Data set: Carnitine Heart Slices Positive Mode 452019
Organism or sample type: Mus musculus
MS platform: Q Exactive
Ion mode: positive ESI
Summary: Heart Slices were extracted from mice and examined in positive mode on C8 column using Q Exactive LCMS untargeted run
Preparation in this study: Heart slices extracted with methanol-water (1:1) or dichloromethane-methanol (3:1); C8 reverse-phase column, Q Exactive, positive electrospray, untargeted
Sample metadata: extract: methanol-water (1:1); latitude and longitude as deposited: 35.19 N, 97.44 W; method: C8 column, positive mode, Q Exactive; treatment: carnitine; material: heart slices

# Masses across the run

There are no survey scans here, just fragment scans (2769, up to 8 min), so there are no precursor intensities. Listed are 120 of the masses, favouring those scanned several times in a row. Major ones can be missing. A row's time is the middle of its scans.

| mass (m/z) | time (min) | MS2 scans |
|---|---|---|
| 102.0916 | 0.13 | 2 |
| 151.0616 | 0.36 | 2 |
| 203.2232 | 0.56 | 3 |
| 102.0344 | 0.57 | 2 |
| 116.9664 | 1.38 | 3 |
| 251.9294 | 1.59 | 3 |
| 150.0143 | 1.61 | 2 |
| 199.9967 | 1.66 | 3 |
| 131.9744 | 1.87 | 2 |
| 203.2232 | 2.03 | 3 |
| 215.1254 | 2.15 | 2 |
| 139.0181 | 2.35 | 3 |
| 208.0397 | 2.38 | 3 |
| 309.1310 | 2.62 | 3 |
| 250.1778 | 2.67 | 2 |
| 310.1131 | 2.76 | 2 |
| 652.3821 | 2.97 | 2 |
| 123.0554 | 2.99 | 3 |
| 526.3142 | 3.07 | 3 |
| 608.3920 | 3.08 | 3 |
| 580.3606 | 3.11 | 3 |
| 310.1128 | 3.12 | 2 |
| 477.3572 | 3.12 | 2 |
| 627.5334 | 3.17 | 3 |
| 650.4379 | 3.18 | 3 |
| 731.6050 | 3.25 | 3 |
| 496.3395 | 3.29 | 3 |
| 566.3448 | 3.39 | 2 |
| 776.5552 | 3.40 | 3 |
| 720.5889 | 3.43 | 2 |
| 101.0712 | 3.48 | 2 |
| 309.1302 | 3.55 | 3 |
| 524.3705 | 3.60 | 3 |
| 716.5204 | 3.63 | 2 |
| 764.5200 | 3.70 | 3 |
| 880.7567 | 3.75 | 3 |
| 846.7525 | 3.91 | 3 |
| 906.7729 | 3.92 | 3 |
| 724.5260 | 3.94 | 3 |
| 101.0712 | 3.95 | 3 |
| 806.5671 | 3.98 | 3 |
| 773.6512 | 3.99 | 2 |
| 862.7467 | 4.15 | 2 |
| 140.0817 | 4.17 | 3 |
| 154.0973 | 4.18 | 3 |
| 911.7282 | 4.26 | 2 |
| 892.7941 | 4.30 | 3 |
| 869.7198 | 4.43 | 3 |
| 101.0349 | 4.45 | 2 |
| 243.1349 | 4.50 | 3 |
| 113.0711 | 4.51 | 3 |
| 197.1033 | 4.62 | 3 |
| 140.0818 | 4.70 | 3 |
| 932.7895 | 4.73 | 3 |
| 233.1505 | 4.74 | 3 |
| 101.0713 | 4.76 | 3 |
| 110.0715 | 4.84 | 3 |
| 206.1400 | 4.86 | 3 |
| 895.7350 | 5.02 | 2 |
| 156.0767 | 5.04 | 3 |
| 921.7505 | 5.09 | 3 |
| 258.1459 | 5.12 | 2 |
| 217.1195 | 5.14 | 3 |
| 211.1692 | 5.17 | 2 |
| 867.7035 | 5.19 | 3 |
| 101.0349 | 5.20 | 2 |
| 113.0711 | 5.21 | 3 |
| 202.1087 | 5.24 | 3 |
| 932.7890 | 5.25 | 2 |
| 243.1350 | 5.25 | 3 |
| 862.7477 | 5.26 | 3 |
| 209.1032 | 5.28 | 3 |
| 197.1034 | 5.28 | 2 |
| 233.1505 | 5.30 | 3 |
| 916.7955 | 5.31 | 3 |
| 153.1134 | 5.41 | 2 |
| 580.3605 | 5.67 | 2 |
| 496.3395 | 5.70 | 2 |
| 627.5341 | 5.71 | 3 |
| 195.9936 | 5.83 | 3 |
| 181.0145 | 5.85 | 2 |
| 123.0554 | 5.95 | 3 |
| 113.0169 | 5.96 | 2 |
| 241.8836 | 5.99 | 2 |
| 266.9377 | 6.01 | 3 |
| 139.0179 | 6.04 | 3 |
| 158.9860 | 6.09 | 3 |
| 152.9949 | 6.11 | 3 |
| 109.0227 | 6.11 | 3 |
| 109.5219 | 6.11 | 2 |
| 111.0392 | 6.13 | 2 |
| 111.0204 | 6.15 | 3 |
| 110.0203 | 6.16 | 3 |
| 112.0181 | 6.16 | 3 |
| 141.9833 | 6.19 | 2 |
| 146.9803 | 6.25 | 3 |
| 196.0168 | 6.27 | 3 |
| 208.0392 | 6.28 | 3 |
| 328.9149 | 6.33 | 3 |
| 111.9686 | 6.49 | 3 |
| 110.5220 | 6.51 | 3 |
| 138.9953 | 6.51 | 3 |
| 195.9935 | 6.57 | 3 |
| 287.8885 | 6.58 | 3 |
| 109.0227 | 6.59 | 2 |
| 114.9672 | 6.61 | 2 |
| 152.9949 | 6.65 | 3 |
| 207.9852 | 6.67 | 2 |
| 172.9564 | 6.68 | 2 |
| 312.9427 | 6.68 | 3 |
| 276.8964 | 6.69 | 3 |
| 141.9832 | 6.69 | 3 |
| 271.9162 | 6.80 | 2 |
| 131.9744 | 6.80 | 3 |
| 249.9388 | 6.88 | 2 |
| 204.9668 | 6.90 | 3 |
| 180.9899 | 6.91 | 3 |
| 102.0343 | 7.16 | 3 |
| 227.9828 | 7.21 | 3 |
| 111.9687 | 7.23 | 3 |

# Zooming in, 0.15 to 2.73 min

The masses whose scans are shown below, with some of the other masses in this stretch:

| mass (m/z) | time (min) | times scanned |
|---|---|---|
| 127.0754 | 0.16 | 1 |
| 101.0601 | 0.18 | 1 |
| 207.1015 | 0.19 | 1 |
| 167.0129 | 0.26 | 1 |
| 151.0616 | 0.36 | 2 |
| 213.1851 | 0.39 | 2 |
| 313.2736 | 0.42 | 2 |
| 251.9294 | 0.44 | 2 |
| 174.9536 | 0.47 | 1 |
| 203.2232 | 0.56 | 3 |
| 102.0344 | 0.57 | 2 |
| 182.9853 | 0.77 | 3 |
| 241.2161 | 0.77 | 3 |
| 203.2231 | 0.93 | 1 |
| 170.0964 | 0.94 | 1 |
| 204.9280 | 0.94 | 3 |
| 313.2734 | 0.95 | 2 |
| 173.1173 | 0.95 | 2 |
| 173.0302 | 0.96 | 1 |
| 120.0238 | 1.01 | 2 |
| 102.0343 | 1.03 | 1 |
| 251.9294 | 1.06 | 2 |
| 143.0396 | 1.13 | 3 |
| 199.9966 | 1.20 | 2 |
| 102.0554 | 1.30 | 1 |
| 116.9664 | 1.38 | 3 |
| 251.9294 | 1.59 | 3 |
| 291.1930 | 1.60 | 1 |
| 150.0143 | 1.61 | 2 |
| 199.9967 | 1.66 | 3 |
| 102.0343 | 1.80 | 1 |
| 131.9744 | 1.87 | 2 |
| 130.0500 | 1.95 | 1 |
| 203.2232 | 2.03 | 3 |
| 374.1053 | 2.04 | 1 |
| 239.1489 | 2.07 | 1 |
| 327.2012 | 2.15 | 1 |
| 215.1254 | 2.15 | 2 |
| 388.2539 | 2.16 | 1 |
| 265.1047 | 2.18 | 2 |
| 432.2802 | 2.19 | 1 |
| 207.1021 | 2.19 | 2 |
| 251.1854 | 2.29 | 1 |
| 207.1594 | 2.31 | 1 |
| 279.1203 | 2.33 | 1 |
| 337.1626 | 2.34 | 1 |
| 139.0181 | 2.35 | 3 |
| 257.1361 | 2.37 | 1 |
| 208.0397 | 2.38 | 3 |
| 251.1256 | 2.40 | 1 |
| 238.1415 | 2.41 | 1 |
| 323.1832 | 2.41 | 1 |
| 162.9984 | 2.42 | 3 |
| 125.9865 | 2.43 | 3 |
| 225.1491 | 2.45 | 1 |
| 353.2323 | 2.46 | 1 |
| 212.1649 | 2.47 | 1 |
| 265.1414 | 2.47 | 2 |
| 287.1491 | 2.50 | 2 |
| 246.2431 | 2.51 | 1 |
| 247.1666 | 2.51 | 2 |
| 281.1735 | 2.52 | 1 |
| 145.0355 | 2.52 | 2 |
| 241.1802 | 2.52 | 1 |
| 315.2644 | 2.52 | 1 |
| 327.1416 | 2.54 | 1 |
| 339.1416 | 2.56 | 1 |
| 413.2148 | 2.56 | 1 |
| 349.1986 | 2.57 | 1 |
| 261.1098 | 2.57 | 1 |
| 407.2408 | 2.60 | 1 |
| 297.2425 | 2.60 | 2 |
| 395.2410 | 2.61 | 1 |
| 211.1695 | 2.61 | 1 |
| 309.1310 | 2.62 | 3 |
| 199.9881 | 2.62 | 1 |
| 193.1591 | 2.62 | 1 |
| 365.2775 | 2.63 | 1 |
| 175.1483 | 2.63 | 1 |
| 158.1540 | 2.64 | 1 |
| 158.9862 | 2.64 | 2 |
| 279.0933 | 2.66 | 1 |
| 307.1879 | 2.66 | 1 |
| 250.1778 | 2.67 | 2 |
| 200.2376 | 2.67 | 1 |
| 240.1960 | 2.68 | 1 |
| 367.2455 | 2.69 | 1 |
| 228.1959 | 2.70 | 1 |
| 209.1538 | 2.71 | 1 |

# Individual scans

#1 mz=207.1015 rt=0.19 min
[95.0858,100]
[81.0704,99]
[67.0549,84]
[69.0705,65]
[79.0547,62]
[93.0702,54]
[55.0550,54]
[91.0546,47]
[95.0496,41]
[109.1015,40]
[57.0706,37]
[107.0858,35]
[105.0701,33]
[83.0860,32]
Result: Fragments with one fitting formula: 109.1015 C8H13+, 107.0858 C8H11+, 105.0701 C8H9+, 95.0858 C7H11+, 95.0496 C6H7O+, 93.0702 C7H9+, 91.0546 C7H7+, 83.0860 C6H11+, 81.0704 C6H9+, 79.0547 C6H7+, 69.0705 C5H9+, 67.0549 C5H7+, 57.0706 C4H9+, 55.0550 C4H7+.

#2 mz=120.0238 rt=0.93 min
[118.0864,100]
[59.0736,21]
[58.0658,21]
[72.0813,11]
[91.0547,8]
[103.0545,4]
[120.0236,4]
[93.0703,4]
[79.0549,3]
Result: No annotation.

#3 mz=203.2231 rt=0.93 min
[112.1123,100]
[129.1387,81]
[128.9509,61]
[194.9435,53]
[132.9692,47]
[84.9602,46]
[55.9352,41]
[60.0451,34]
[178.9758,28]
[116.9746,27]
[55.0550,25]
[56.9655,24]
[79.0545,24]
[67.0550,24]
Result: The ion is C10H27N4+. A better scan would help confirm this. Some main peaks are unassigned, so the spectrum may be mixed.

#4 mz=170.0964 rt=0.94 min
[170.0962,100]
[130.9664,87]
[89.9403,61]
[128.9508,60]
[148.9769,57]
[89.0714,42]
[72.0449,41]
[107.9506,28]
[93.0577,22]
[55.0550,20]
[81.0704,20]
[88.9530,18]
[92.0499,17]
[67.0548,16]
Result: Best ion formula, uncertain: C12H12N+. Some main peaks are unassigned, so the spectrum may be mixed.

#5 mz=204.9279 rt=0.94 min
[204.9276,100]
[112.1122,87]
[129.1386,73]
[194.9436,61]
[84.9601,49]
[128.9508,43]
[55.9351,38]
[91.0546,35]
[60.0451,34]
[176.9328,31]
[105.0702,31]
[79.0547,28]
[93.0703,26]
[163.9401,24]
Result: Neutral losses: CO to 176.9328.

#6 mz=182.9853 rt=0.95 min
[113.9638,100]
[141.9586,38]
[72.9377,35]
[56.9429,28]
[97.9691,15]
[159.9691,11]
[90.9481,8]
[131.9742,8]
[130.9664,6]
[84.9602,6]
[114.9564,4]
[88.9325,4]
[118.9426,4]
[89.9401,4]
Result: Likely inorganic or metal-containing ion. Confidence 0.80.

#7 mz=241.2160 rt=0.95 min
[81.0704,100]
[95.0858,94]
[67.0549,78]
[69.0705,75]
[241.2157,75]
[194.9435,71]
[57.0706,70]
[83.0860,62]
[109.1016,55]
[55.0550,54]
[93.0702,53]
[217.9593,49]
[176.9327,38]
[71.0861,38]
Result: Tentatively the lipid FA 15:1 (C15H28O2, [M+H]+). Confidence 0.57.
Peak formulas, by exact mass:
  55.0550 C4H7+
  57.0706 C4H9+
  67.0549 C5H7+
  69.0705 C5H9+
  71.0861 C5H11+
  81.0704 C6H9+
  83.0860 C6H11+
  93.0702 C7H9+
  95.0858 C7H11+
  109.1016 C8H13+
  241.2157 precursor

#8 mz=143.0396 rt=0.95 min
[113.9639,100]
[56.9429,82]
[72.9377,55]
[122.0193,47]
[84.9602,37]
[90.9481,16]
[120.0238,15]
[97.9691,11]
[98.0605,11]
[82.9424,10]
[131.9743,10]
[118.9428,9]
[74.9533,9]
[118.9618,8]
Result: Likely inorganic or metal-containing ion. A better scan would help confirm this. Confidence 0.78.

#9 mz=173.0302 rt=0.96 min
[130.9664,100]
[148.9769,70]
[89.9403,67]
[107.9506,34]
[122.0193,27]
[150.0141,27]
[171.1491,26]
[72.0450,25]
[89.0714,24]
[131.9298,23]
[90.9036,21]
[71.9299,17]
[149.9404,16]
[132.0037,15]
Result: Likely inorganic or metal-containing ion. Confidence 0.80.

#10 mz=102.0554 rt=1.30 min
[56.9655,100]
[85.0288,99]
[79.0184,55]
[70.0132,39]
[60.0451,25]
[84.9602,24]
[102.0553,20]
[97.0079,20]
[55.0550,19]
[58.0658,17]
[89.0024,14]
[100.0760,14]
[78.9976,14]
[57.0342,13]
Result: Best ion formula, uncertain: C4H8NO2+. Some main peaks are unassigned, so the spectrum may be mixed.

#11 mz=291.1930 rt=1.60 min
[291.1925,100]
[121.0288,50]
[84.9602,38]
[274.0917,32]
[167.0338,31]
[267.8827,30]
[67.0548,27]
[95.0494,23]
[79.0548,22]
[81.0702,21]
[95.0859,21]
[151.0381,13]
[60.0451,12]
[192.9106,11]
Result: The ion is C16H28NaO3+. Another ion of the same compound would help confirm this.

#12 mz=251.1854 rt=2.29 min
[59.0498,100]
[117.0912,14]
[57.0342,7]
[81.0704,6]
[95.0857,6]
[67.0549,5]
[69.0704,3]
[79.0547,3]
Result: Likely formula C12H26O5 ([M+H]+, ion C12H27O5+). Confidence 0.95.
Peak formulas, by exact mass:
  57.0342 C3H5O+
  59.0498 C3H7O+
  67.0549 C5H7+
  81.0704 C6H9+
  95.0857 C7H11+
  117.0912 C6H13O2+
Ranked candidates for C12H26O5 [M+H]+:
  Tetrapropylene glycol, CC(O)COC(C)COC(C)COC(C)CO (48%)
  CC(O)COCC(C)OC(C)COCC(C)O (5%)
  1-[2-[2-(2-hydroxypropoxy)propoxy]propoxy]propan-2-ol, CC(O)COCC(C)OCC(C)OCC(C)O (4%)
  CC(O)COC(C)COCC(C)OCC(C)O (4%)
  other (39%)

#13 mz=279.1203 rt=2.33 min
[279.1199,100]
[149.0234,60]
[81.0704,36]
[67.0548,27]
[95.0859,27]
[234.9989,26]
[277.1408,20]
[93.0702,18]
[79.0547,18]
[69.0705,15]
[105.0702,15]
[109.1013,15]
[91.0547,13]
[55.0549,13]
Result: The ion is C13H20NaO5+. Another ion of the same compound would help confirm this. Confidence 0.98.
Peak formulas, by exact mass:
  55.0549 C4H7+
  67.0548 C5H7+
  69.0705 C5H9+
  79.0547 C6H7+
  81.0704 C6H9+
  91.0547 C7H7+
  93.0702 C7H9+
  95.0859 C7H11+
  105.0702 C8H9+
  109.1013 C8H13+
  149.0234 C8H5O3+
  279.1199 precursor

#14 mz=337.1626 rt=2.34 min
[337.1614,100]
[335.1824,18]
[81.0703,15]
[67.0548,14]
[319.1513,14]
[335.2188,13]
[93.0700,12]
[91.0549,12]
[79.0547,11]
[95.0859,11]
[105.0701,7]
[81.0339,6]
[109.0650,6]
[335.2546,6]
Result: Fragments with one fitting formula: 109.0650 C7H9O+, 105.0701 C8H9+, 95.0859 C7H11+, 93.0700 C7H9+, 91.0549 C7H7+, 81.0703 C6H9+, 81.0339 C5H5O+, 79.0547 C6H7+, 67.0548 C5H7+.

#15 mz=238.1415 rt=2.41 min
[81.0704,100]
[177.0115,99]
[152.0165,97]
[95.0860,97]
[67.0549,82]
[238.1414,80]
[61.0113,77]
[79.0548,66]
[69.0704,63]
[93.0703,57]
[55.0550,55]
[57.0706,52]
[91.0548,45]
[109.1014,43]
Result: The ion is C11H21NNaO3+. Another ion of the same compound would help confirm this. Confidence 0.91.
Peak formulas, by exact mass:
  55.0550 C4H7+
  57.0706 C4H9+
  67.0549 C5H7+
  69.0704 C5H9+
  79.0548 C6H7+
  81.0704 C6H9+
  91.0548 C7H7+
  93.0703 C7H9+
  95.0860 C7H11+
  109.1014 C8H13+
  238.1414 precursor

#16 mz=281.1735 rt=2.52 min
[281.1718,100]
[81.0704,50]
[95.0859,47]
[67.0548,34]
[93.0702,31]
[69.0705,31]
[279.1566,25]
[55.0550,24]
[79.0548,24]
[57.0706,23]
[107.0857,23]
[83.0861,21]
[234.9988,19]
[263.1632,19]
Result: Likely formula C14H26O4 ([M+Na]+, ion C14H26NaO4+). Confidence 0.72.
Peak formulas, by exact mass:
  55.0550 C4H7+
  57.0706 C4H9+
  67.0548 C5H7+
  69.0705 C5H9+
  79.0548 C6H7+
  81.0704 C6H9+
  83.0861 C6H11+
  93.0702 C7H9+
  95.0859 C7H11+
  107.0857 C8H11+
  263.1632 C14H24NaO3+
  281.1718 precursor
Ranked candidates for C14H26O4 [M+Na]+:
  Tetradecanedioic acid, O=C(O)CCCCCCCCCCCCC(=O)O (16%)
  other (84%)

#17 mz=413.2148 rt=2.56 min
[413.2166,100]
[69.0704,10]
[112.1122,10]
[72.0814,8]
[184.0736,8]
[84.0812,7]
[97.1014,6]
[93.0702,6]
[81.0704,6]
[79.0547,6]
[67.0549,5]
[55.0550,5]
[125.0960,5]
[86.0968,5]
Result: Fragments with one fitting formula: 112.1122 C7H14N+, 97.1014 C7H13+, 93.0702 C7H9+, 86.0968 C5H12N+, 84.0812 C5H10N+, 81.0704 C6H9+, 79.0547 C6H7+, 72.0814 C4H10N+, 69.0704 C5H9+, 67.0549 C5H7+, 55.0550 C4H7+.

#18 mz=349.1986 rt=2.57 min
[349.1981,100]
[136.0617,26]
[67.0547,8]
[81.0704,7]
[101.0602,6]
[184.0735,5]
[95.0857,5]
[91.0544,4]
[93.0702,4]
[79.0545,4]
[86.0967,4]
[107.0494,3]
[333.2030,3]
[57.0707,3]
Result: Fragments with one fitting formula: 107.0494 C7H7O+, 101.0602 C5H9O2+, 95.0857 C7H11+, 93.0702 C7H9+, 91.0544 C7H7+, 86.0967 C5H12N+, 81.0704 C6H9+, 79.0545 C6H7+, 67.0547 C5H7+, 57.0707 C4H9+.

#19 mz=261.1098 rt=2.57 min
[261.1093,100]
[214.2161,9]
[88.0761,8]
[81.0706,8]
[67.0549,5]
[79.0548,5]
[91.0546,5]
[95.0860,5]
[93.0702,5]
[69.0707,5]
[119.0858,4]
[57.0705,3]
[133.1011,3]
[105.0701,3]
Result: Likely formula C13H18O4 ([M+Na]+, ion C13H18NaO4+). Confidence 0.77.
Peak formulas, by exact mass:
  57.0705 C4H9+
  67.0549 C5H7+
  69.0707 C5H9+
  79.0548 C6H7+
  81.0706 C6H9+
  91.0546 C7H7+
  93.0702 C7H9+
  95.0860 C7H11+
  105.0701 C8H9+
  119.0858 C9H11+
  133.1011 C10H13+
  261.1093 precursor

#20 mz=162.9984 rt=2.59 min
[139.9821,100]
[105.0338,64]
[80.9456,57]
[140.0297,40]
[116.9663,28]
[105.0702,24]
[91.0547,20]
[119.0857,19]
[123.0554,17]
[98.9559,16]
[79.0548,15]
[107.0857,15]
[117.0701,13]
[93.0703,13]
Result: Likely inorganic or metal-containing ion. A better scan would help confirm this. Confidence 0.78.

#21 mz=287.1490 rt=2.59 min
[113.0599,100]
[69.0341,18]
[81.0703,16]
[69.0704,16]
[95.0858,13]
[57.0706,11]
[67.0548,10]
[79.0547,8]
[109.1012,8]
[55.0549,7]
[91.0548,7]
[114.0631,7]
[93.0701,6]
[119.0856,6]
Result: [M+H]+ of C14H22O6; a weak lead is C=C(C)C(=O)OCCOCCOCCOC(=O)C(=C)C or something close to it. Confidence 0.50.
Peak formulas, by exact mass:
  55.0549 C4H7+
  57.0706 C4H9+
  67.0548 C5H7+
  69.0341 C4H5O+
  69.0704 C5H9+
  79.0547 C6H7+
  81.0703 C6H9+
  91.0548 C7H7+
  93.0701 C7H9+
  95.0858 C7H11+
  109.1012 C8H13+
  113.0599 C6H9O2+
  119.0856 C9H11+
Ranked candidates for C14H22O6 [M+H]+:
  C=C(C)C(=O)OCCOCCOCCOC(=O)C(=C)C (39%)
  other (61%)

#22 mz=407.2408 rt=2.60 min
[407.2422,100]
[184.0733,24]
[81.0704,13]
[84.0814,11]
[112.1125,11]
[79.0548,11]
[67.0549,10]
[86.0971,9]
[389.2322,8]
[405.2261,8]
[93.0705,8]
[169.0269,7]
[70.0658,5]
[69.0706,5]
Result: Neutral losses: H2O to 389.2322. Fragments with one fitting formula: 112.1125 C7H14N+, 93.0705 C7H9+, 86.0971 C5H12N+, 84.0814 C5H10N+, 81.0704 C6H9+, 79.0548 C6H7+, 70.0658 C4H8N+, 69.0706 C5H9+, 67.0549 C5H7+.

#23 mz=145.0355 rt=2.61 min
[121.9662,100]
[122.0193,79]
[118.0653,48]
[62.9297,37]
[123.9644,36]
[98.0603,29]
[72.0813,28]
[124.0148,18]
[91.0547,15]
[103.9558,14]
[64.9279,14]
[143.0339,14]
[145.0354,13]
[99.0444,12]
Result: Fragments with one fitting formula: 99.0444 C5H7O2+.

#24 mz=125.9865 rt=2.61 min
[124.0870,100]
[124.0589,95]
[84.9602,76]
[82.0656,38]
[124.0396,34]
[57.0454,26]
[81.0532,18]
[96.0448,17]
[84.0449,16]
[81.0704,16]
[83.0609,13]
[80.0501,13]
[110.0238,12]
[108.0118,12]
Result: Unknown.

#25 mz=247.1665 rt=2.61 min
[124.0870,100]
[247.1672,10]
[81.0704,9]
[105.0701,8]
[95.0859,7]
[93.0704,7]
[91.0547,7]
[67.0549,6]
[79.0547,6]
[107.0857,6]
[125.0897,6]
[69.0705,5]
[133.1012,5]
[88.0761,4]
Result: Best ion formula, uncertain: C12H19N6+. Confidence 0.88.
Peak formulas, by exact mass:
  67.0549 C5H7+
  69.0705 C5H9+
  79.0547 C6H7+
  81.0704 C6H9+
  91.0547 C7H7+
  93.0704 C7H9+
  95.0859 C7H11+
  105.0701 C8H9+
  107.0857 C8H11+
  124.0870 C6H10N3+
  247.1672 precursor

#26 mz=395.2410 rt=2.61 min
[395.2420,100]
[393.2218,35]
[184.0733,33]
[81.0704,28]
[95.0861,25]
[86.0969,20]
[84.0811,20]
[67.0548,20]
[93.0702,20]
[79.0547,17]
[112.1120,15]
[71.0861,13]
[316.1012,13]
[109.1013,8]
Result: Fragments with one fitting formula: 112.1120 C7H14N+, 109.1013 C8H13+, 95.0861 C7H11+, 93.0702 C7H9+, 86.0969 C5H12N+, 84.0811 C5H10N+, 81.0704 C6H9+, 79.0547 C6H7+, 71.0861 C5H11+, 67.0548 C5H7+.

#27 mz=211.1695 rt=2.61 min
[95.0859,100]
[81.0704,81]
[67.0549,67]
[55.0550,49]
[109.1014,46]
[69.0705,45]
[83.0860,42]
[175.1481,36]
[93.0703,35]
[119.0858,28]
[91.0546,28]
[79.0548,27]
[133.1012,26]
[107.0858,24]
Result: Likely the lipid FA 13:1;O (C13H24O3, [M+H-H2O]+). Confidence 0.73.
Peak formulas, by exact mass:
  55.0550 C4H7+
  67.0549 C5H7+
  69.0705 C5H9+
  79.0548 C6H7+
  81.0704 C6H9+
  83.0860 C6H11+
  91.0546 C7H7+
  93.0703 C7H9+
  95.0859 C7H11+
  107.0858 C8H11+
  109.1014 C8H13+
  133.1012 C10H13+
  175.1481 C13H19+

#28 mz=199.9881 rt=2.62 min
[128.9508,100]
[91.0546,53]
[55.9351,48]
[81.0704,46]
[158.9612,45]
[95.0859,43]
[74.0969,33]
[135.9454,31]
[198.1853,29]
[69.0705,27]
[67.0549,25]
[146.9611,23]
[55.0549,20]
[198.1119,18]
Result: Reads as iron adduct ion (FeC5H8N2O3+). Confidence 0.96.

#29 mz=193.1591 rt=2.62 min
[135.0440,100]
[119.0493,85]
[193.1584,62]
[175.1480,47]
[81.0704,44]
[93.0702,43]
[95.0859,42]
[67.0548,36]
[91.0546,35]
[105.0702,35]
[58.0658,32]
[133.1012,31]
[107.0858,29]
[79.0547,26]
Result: Comes out with scan 27, and together they fit one molecule, C13H24O3, as [M+H-H2O]+ there and [M+H-2H2O]+ here. So this ion is probably C13H21O+.
Peak formulas, by exact mass:
  67.0548 C5H7+
  79.0547 C6H7+
  81.0704 C6H9+
  91.0546 C7H7+
  93.0702 C7H9+
  95.0859 C7H11+
  105.0702 C8H9+
  107.0858 C8H11+
  133.1012 C10H13+
  175.1480 C13H19+
  193.1584 precursor

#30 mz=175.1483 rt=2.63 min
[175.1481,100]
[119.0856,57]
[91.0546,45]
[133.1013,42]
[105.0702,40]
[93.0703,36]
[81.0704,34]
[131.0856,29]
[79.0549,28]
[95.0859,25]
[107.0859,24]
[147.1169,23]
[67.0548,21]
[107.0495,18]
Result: Neutral losses: C2H4 to 147.1169, C3H6 to 133.1013, C4H8 to 119.0856, C5H8 to 107.0859. Fragments with one fitting formula: 147.1169 C11H15+, 133.1013 C10H13+, 131.0856 C10H11+, 119.0856 C9H11+, 107.0859 C8H11+, 105.0702 C8H9+, 95.0859 C7H11+, 93.0703 C7H9+, 91.0546 C7H7+, 81.0704 C6H9+, 79.0549 C6H7+, 67.0548 C5H7+.

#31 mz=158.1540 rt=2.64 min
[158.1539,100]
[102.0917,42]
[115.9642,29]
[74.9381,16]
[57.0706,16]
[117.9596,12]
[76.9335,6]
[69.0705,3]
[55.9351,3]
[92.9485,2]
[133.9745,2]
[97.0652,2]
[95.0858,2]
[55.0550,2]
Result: Likely formula C9H19NO ([M+H]+, ion C9H20NO+).

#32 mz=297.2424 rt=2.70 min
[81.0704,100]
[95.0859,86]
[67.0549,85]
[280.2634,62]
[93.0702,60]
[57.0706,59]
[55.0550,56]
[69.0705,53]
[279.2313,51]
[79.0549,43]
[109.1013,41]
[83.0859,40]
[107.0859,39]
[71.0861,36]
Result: Fragments with one fitting formula: 109.1013 C8H13+, 107.0859 C8H11+, 95.0859 C7H11+, 93.0702 C7H9+, 83.0859 C6H11+, 81.0704 C6H9+, 79.0549 C6H7+, 71.0861 C5H11+, 69.0705 C5H9+, 67.0549 C5H7+, 57.0706 C4H9+, 55.0550 C4H7+.

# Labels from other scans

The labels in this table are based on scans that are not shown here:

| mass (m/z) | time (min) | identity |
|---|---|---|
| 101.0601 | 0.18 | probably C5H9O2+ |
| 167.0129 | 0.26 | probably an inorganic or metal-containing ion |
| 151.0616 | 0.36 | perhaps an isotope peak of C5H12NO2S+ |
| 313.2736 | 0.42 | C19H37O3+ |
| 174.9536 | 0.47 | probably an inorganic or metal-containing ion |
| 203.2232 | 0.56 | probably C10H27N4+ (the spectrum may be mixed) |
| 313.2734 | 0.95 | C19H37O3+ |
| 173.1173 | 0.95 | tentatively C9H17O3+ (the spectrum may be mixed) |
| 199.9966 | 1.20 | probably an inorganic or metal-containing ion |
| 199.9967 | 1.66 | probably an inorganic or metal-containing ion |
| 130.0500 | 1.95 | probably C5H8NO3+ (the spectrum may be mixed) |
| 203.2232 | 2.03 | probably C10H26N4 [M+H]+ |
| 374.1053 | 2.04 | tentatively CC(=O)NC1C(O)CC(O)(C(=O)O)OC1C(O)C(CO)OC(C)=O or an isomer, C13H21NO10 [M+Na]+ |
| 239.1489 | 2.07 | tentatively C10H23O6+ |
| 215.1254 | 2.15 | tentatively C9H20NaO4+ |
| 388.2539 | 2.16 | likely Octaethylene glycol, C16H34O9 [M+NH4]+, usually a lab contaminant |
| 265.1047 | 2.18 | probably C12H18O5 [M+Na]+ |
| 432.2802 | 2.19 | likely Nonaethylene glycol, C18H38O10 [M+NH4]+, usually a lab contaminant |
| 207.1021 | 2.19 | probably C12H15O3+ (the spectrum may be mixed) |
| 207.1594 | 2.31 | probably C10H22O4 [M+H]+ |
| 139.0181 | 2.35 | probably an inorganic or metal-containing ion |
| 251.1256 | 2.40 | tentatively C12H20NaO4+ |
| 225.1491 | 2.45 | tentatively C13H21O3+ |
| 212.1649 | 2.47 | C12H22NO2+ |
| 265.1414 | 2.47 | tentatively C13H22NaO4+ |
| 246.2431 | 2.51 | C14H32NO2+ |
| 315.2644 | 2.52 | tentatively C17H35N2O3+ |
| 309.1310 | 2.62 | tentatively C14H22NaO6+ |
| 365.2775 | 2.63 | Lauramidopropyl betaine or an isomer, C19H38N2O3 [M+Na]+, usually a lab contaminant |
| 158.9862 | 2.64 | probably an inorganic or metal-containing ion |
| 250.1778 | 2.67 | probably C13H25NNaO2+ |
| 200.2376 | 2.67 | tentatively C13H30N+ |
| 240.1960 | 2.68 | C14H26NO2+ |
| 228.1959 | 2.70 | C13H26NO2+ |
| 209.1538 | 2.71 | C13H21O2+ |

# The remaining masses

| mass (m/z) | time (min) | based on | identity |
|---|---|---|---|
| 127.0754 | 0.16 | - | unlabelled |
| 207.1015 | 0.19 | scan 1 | unlabelled |
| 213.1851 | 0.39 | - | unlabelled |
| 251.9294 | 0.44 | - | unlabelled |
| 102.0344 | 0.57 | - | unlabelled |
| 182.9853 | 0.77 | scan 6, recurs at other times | probably an inorganic or metal-containing ion (perhaps background, or a peak's tail) |
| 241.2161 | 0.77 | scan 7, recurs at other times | tentatively FA 15:1, C15H28O2 [M+H]+ (perhaps background, or a peak's tail) |
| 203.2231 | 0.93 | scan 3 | probably C10H27N4+ (the spectrum may be mixed) |
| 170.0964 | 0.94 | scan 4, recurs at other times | tentatively C12H12N+ (the spectrum may be mixed) (perhaps background, or a peak's tail) |
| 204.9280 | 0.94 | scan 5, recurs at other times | unlabelled (perhaps background, or a peak's tail) |
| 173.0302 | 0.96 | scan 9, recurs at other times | probably an inorganic or metal-containing ion (perhaps background, or a peak's tail) |
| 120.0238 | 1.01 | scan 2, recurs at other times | unlabelled (perhaps background, or a peak's tail) |
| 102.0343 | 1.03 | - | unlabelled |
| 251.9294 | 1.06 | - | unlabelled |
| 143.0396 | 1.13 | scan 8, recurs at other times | probably an inorganic or metal-containing ion (perhaps background, or a peak's tail) |
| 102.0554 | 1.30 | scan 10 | tentatively C4H8NO2+ (the spectrum may be mixed) |
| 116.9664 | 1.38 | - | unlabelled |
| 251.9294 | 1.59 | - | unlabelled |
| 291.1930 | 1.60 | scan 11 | probably C16H28NaO3+ |
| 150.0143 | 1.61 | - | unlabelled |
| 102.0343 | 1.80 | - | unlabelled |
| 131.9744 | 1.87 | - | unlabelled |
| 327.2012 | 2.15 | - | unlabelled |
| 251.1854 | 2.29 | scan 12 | probably C12H26O5 [M+H]+ |
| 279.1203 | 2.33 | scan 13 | probably C13H20NaO5+ |
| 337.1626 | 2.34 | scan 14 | unlabelled |
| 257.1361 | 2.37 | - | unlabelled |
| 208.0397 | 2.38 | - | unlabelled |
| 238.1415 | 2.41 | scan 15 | probably C11H21NNaO3+ |
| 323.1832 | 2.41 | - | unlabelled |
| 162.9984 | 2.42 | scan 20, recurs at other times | probably an inorganic or metal-containing ion (perhaps background, or a peak's tail) |
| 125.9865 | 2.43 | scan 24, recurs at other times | unlabelled (perhaps background, or a peak's tail) |
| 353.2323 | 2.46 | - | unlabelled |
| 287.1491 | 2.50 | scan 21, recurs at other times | tentatively C=C(C)C(=O)OCCOCCOCCOC(=O)C(=C)C or an isomer, C14H22O6 [M+H]+, usually a lab contaminant (perhaps background, or a peak's tail) |
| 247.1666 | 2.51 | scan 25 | tentatively C12H19N6+ |
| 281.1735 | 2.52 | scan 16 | probably C14H26O4 [M+Na]+ |
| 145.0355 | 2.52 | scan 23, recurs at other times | unlabelled (perhaps background, or a peak's tail) |
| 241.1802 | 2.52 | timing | probably [M+H-H2O]+ of the molecule that gives 281.1735 (C14H26O4) |
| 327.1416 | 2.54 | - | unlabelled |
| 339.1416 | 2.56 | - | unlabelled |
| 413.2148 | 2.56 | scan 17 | unlabelled |
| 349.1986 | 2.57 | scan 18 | unlabelled |
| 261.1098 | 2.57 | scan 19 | probably C13H18O4 [M+Na]+ |
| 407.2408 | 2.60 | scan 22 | unlabelled |
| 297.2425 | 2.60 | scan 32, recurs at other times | unlabelled (perhaps background, or a peak's tail) |
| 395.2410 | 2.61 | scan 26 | unlabelled |
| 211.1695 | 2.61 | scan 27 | likely FA 13:1;O, C13H24O3 [M+H-H2O]+ |
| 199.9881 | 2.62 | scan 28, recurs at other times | probably an iron adduct ion (perhaps background, or a peak's tail) |
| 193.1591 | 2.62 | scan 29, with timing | probably [M+H-2H2O]+ of the molecule that gives 211.1695 (likely FA 13:1;O) |
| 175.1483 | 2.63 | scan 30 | unlabelled |
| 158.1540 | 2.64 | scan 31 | probably C9H19NO [M+H]+ |
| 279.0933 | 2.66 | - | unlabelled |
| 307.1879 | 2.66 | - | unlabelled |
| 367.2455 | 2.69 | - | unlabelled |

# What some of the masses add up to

- At 2.52 min, 2 masses probably come from one molecule, C14H26O4: 281.1735 [M+Na]+ and 241.1802 [M+H-H2O]+.
- At 2.61 min, 2 masses probably come from one molecule, likely FA 13:1;O (C13H24O3): 211.1695 [M+H-H2O]+ and 193.1591 [M+H-2H2O]+.